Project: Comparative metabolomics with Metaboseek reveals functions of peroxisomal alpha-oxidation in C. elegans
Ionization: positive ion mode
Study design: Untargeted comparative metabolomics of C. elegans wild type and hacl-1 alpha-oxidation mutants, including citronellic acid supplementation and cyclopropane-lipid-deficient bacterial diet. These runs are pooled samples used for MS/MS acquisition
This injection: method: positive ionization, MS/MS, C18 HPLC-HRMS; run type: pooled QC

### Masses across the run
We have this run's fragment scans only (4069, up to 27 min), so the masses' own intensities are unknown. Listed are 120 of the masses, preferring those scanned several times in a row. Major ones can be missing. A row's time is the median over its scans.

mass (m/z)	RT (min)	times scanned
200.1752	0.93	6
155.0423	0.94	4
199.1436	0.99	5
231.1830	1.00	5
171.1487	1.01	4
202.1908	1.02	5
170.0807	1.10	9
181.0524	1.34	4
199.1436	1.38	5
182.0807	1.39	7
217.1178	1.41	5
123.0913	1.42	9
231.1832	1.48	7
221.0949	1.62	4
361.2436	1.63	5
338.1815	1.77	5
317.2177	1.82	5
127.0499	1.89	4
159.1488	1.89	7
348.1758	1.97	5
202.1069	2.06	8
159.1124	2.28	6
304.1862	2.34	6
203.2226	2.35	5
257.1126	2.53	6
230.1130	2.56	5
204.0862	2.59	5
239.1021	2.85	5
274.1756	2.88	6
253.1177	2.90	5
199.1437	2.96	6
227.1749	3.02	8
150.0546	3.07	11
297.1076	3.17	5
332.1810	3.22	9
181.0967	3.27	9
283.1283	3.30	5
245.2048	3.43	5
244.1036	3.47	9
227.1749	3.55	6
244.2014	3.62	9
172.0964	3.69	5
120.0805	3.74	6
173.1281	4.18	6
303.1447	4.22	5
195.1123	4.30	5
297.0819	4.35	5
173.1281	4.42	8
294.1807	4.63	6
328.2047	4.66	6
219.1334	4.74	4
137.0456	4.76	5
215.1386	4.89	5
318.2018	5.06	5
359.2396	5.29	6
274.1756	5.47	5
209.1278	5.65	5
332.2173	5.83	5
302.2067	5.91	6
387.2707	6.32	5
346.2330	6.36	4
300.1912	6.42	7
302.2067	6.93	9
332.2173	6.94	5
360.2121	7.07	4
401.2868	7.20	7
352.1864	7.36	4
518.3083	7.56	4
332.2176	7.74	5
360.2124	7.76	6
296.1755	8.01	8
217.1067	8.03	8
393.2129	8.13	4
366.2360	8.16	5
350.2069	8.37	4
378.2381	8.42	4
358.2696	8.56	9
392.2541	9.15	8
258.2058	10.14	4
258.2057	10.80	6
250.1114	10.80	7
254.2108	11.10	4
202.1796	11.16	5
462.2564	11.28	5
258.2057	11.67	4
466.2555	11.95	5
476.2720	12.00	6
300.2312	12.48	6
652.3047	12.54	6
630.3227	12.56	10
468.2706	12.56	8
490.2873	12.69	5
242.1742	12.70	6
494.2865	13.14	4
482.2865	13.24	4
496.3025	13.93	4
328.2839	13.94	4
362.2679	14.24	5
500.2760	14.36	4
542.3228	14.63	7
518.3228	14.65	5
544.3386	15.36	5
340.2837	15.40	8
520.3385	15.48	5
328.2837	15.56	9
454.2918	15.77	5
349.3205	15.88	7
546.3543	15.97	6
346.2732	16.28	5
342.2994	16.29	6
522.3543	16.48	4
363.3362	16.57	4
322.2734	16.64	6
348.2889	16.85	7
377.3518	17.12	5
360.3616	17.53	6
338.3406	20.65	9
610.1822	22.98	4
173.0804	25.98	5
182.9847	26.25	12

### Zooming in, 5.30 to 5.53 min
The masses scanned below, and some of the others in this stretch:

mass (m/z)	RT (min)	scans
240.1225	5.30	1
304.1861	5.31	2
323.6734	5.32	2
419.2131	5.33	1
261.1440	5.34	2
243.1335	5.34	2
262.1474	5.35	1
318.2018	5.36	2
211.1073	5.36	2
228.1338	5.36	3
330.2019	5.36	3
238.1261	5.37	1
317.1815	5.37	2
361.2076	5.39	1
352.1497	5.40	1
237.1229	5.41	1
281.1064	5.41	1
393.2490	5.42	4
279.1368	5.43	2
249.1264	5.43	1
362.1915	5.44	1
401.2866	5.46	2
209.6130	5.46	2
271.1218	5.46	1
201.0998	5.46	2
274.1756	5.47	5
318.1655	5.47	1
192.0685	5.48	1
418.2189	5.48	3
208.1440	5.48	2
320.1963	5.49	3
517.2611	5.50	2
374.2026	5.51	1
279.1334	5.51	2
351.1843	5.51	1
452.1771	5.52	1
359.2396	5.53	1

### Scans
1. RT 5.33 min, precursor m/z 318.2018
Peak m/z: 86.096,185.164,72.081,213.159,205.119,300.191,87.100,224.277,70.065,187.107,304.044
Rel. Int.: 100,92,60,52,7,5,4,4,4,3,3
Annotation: Likely formula C14H27N3O5 ([M+H]+, ion C14H28N3O5+). Confidence 0.97.
Fragment ions: 72.081 = C4H10N+; 86.096 = C5H12N+; 185.164 = C10H21N2O+ (loss of C4H7NO4); 205.119 = C8H17N2O4+ (loss of C6H11NO); 213.159 = C11H21N2O2+ (loss of C3H7NO3); 300.191 = C14H26N3O4+ (loss of H2O)
Chance of each structure for C14H27N3O5 [M+H]+: Val-Ile-Ser, CCC(C)C(NC(=O)C(N)C(C)C)C(=O)NC(CO)C(=O)O (13%); Val-Leu-Ser, CC(C)CC(NC(=O)C(N)C(C)C)C(=O)NC(CO)C(=O)O (6%); Ile-Val-Ser, CCC(C)C(N)C(=O)NC(C(=O)NC(CO)C(=O)O)C(C)C (6%); Leu-Val-Ser, CC(C)CC(N)C(=O)NC(C(=O)NC(CO)C(=O)O)C(C)C (3%); something else (72%)

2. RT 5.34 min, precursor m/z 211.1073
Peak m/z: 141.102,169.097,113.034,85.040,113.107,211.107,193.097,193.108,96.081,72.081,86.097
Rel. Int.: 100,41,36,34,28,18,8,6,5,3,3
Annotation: Ion formula C10H15N2O3+; adduct and structure open. Confidence 0.94.
Fragment ions: 85.040 = C3H5N2O+ (loss of C7H10O2); 96.081 = C6H10N+ (loss of C4H5NO3); 113.034 = C4H5N2O2+ (loss of C6H10O); 113.107 = C6H13N2+ (loss of C4H2O3); 141.102 = C7H13N2O+ (loss of C3H2O2); 169.097 = C8H13N2O2+ (loss of C2H2O); 193.097 = C10H13N2O2+ (loss of H2O); 211.107 = precursor

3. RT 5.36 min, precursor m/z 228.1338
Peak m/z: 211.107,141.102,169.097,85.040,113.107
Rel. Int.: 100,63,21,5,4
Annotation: Ion formula C10H18N3O3+; adduct and structure open. Confidence 1.00. Class: Carboxylic acids and derivatives.
Fragment ions: 85.040 = C3H5N2O+ (loss of C7H13NO2); 141.102 = C7H13N2O+ (loss of C3H5NO2); 169.097 = C8H13N2O2+ (loss of C2H5NO); 211.107 = C10H15N2O3+ (loss of NH3)

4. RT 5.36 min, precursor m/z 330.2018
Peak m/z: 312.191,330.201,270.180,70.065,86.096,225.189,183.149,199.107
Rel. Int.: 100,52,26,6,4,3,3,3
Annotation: Ion formula C15H28N3O5+; adduct and structure open. Confidence 0.98.
Fragment ions: 70.065 = C4H8N+; 86.096 = C5H12N+; 270.180 = C13H24N3O3+ (loss of C2H4O2); 312.191 = C15H26N3O4+ (loss of H2O); 330.201 = precursor

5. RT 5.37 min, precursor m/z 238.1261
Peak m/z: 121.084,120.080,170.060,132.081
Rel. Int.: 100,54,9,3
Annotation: Ion formula C12H17N2O3+; adduct and structure open. The selected precursor is its M+1 isotope peak.

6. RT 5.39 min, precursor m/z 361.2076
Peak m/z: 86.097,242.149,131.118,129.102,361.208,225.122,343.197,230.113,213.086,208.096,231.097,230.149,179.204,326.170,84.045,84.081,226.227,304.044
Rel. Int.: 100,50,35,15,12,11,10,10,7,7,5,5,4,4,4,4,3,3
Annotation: Likely formula C15H28N4O6 ([M+H]+, ion C15H29N4O6+). Confidence 0.97.
Fragment ions: 86.097 = C5H12N+; 129.102 = C6H13N2O+; 131.118 = C6H15N2O+; 213.086 = C9H13N2O4+ (loss of C6H16N2O2); 225.122 = C11H17N2O3+ (loss of C4H12N2O3); 230.113 = C9H16N3O4+ (loss of C6H13NO2); 230.149 = C10H20N3O3+ (loss of C5H9NO3); 231.097 = C9H15N2O5+ (loss of C6H14N2O); 242.149 = C11H20N3O3+ (loss of C4H9NO3); 343.197 = C15H27N4O5+ (loss of H2O); 361.208 = precursor
Chance of each structure for C15H28N4O6 [M+H]+: Ile-Gln-Thr, CCC(C)C(N)C(=O)NC(CCC(N)=O)C(=O)NC(C(=O)O)C(C)O (24%); Leu-Gln-Thr, CC(C)CC(N)C(=O)NC(CCC(N)=O)C(=O)NC(C(=O)O)C(C)O (7%); something else (69%)

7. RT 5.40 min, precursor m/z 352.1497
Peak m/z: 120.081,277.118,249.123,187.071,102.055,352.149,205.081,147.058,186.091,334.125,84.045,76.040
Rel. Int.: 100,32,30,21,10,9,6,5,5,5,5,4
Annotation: Likely Phe-Glu-Gly, NC(Cc1ccccc1)C(=O)NC(CCC(=O)O)C(=O)NCC(=O)O or a close isomer (C16H21N3O6, [M+H]+). Confidence 0.74.
Fragment ions: 84.045 = C4H6NO+; 102.055 = C4H8NO2+; 120.081 = C8H10N+; 186.091 = C12H12NO+ (loss of C4H10N2O5); 187.071 = C7H11N2O4+ (loss of C9H11NO2); 205.081 = C7H13N2O5+ (loss of C9H9NO); 249.123 = C13H17N2O3+ (loss of C3H5NO3); 277.118 = C14H17N2O4+ (loss of C2H5NO2); 352.149 = precursor

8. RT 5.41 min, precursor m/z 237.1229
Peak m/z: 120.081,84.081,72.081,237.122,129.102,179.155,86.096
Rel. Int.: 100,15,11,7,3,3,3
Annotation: Likely formula C12H16N2O3 ([M+H]+, ion C12H17N2O3+). Confidence 0.93.
Fragment ions: 72.081 = C4H10N+ (loss of C8H7NO3); 84.081 = C5H10N+ (loss of C7H7NO3); 120.081 = C8H10N+ (loss of C4H7NO3); 237.122 = precursor

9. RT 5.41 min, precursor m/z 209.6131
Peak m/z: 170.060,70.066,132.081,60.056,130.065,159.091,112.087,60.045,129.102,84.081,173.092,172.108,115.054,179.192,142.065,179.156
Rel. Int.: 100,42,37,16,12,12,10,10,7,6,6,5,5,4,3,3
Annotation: No confident formula. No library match.

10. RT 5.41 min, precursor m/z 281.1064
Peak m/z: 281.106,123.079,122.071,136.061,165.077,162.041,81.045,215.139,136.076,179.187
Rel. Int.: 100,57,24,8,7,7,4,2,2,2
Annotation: Small ions: 122.071 C6H8N3+, 81.045 C4H5N2+. Formula candidates: C12H17N4O2S+ 0.20. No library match.

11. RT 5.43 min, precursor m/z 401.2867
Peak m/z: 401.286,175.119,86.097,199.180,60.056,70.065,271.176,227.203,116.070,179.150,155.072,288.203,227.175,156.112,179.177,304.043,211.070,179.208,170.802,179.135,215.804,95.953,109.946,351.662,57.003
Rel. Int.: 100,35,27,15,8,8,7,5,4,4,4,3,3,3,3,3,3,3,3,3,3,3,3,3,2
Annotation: isoleucylleucylarginine, CCC(C)C(N)C(=O)NC(CC(C)C)C(=O)NC(CCCN=C(N)N)C(=O)O or a close isomer (C18H36N6O4, [M+H]+). Confidence 0.93.
Fragment ions: 70.065 = C4H8N+; 86.097 = C5H12N+; 116.070 = C5H10NO2+; 155.072 = C11H9N+•; 156.112 = C7H14N3O+; 175.119 = C6H15N4O2+; 179.150 = C6H19N4O2+; 199.180 = C11H23N2O+; 227.175 = C12H23N2O2+ (loss of C6H14N4O2); 271.176 = C12H23N4O3+ (loss of C6H14N2O); 288.203 = C12H26N5O3+ (loss of C6H11NO); 401.286 = precursor

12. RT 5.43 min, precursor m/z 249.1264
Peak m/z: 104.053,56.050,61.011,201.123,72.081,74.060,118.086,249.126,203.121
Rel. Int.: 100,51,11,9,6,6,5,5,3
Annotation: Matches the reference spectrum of met-val. Formula C10H20N2O3S, ion [M+H]+, structure CSCCC(N)C(=O)NC(C(=O)O)C(C)C.
Fragment ions: 56.050 = C3H6N+ (loss of C7H15NO3S); 61.011 = C2H5S+ (loss of C8H16N2O3); 72.081 = C4H10N+ valine immonium; 74.060 = C3H8NO+ (loss of C7H13NO2S); 104.053 = C4H10NS+ (piece *C(N)CCSC); 118.086 = C5H12NO2+ (piece *NC(C(=O)O)C(C)C); 201.123 = C9H17N2O3+ (loss of CH4S); 203.121 = C9H19N2OS+ (loss of CH2O2); 249.126 = precursor

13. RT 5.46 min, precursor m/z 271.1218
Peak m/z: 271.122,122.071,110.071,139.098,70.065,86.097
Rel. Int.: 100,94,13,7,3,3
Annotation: Formula candidates: C11H19N4O2S+ 0.69. If right, neutral C11H18N4O2S, [M+H]+. Under C11H19N4O2S+: fragment formulas: 139.098 C6H11N4+, 122.071 C6H8N3+, 110.071 C5H8N3+. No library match.

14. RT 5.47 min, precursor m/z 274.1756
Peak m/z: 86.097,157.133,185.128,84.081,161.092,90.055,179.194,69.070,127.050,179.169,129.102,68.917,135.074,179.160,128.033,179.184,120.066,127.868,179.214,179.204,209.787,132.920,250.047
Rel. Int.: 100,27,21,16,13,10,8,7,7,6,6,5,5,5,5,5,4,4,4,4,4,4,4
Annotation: Likely formula C12H23N3O4 ([M+H]+, ion C12H24N3O4+). Confidence 0.94.
Fragment ions: 69.070 = C5H9+; 84.081 = C5H10N+ (loss of C7H14N2O4); 86.097 = C5H12N+ (loss of C7H12N2O4); 90.055 = C3H8NO2+ (loss of C9H16N2O2); 120.066 = C4H10NO3+ (loss of C8H14N2O); 127.050 = C5H7N2O2+ (loss of C7H17NO2); 129.102 = C6H13N2O+ (loss of C6H11NO3); 157.133 = C8H17N2O+ (loss of C4H7NO3); 161.092 = C6H13N2O3+ (loss of C6H11NO); 185.128 = C9H17N2O2+ (loss of C3H7NO2)
Chance of each structure for C12H23N3O4 [M+H]+: Ile-Ala-Ala, CCC(C)C(N)C(=O)NC(C)C(=O)NC(C)C(=O)O (13%); Leu-Ala-Ala, CC(C)CC(N)C(=O)NC(C)C(=O)NC(C)C(=O)O (7%); Ala-Ile-Ala, CCC(C)C(NC(=O)C(C)N)C(=O)NC(C)C(=O)O (5%); Ala-Leu-Ala, CC(C)CC(NC(=O)C(C)N)C(=O)NC(C)C(=O)O (3%); something else (72%)

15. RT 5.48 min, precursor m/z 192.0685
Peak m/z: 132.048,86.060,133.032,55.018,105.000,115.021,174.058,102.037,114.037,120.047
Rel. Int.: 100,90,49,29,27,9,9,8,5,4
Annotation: [M+H]+ of C7H13NO3S, probably 3-(2-acetamidoethylsulfanyl)propanoic acid, CC(=O)NCCSCCC(=O)O. Confidence 0.73. Class: Carboxylic acids and derivatives.
Fragment ions: 55.018 = C3H3O+ (loss of C4H11NO2S); 86.060 = C4H8NO+ (piece *CCNC(C)=O); 102.037 = C4H8NS+ (loss of C3H6O3); 105.000 = C3H5O2S+ (loss of C4H9NO); 114.037 = C5H8NS+ (loss of C2H6O3); 115.021 = C5H7OS+ (loss of C2H7NO2); 132.048 = C5H10NOS+ (piece *CSCCNC(C)=O); 133.032 = C5H9O2S+ (piece *CCSCCC(=O)O); 174.058 = C7H12NO2S+ (loss of H2O)
Chance of each structure for C7H13NO3S [M+H]+: 3-(2-acetamidoethylsulfanyl)propanoic acid, CC(=O)NCCSCCC(=O)O (73%); something else (27%)

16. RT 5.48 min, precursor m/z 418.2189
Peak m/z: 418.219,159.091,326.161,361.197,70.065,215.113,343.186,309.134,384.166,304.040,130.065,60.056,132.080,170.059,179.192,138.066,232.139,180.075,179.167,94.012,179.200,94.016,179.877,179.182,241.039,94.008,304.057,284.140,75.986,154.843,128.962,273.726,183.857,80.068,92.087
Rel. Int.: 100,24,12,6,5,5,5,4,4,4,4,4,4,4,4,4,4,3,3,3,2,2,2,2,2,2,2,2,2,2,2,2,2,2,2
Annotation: Tentative composition C19H28N7O4+. Confidence 0.58.
Fragment ions: 70.065 = C4H8N+; 130.065 = C9H8N+; 132.080 = C9H10N+; 138.066 = C6H8N3O+; 159.091 = C10H11N2+; 170.059 = C11H8NO+; 180.075 = C6H8N6O+•; 215.113 = C8H15N4O3+; 232.139 = C8H18N5O3+ (loss of C11H10N2O); 284.140 = C16H18N3O2+ (loss of C3H10N4O2); 309.134 = C17H17N4O2+; 326.161 = C17H20N5O2+ (loss of C2H8N2O2); 361.197 = C17H25N6O3+ (loss of C2H3NO); 418.219 = precursor
Chance of each structure for C19H27N7O4 [M+H]+: NC(N)=NCCCC(NC(=O)C(N)Cc1c[nH]c2ccccc12)C(=O)NCC(=O)O (31%); NC(N)=NCCCC(N)C(=O)NC(Cc1c[nH]c2ccccc12)C(=O)NCC(=O)O (13%); NC(N)=NCCCC(NC(=O)CNC(=O)C(N)Cc1c[nH]c2ccccc12)C(=O)O (6%); something else (50%)

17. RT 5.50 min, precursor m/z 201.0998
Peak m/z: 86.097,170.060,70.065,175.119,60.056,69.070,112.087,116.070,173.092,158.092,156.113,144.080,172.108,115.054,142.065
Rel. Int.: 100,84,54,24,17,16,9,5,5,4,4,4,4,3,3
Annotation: Small ions: 116.070 C5H10NO2+, 112.087 C5H10N3+, 86.097 C5H12N+, 69.070 C5H9+. No confident formula. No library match.

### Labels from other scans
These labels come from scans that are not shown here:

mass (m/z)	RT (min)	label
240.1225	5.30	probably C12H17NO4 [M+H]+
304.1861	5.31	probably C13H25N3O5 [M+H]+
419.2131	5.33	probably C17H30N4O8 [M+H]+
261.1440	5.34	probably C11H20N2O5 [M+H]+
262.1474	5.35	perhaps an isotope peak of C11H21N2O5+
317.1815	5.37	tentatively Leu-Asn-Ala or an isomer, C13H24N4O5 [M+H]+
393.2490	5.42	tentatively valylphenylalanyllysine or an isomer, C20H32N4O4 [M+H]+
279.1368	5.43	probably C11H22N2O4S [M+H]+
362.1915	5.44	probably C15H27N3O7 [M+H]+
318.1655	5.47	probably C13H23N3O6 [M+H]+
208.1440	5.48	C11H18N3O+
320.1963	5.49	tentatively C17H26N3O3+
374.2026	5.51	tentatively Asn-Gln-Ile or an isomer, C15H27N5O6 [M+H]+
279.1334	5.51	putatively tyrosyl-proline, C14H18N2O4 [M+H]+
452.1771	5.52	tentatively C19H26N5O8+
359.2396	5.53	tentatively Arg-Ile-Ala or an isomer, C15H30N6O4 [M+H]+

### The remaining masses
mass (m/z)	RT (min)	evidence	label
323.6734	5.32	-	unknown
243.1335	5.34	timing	probably [M+H-H2O]+ of the molecule that gives 261.1440 (C11H20N2O5)
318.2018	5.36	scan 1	probably C14H27N3O5 [M+H]+
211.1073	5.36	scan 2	C10H15N2O3+
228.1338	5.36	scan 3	C10H18N3O3+
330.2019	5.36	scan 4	C15H28N3O5+
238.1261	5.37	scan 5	perhaps an isotope peak of C12H17N2O3+
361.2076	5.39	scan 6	probably C15H28N4O6 [M+H]+
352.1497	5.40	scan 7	likely Phe-Glu-Gly or an isomer, C16H21N3O6 [M+H]+
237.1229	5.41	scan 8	probably C12H16N2O3 [M+H]+
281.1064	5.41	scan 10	unknown
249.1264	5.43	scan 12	putatively met-val, C10H20N2O3S [M+H]+
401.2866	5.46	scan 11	isoleucylleucylarginine or an isomer, C18H36N6O4 [M+H]+
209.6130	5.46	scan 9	unknown
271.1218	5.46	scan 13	unknown
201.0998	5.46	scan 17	unknown
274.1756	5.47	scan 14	probably C12H23N3O4 [M+H]+
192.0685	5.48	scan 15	likely 3-(2-acetamidoethylsulfanyl)propanoic acid, C7H13NO3S [M+H]+
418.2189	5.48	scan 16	tentatively C19H28N7O4+
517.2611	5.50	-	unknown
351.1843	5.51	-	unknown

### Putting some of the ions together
- At 5.34 min, 2 masses probably come from one molecule, C11H20N2O5: 261.1440 [M+H]+ and 243.1335 [M+H-H2O]+.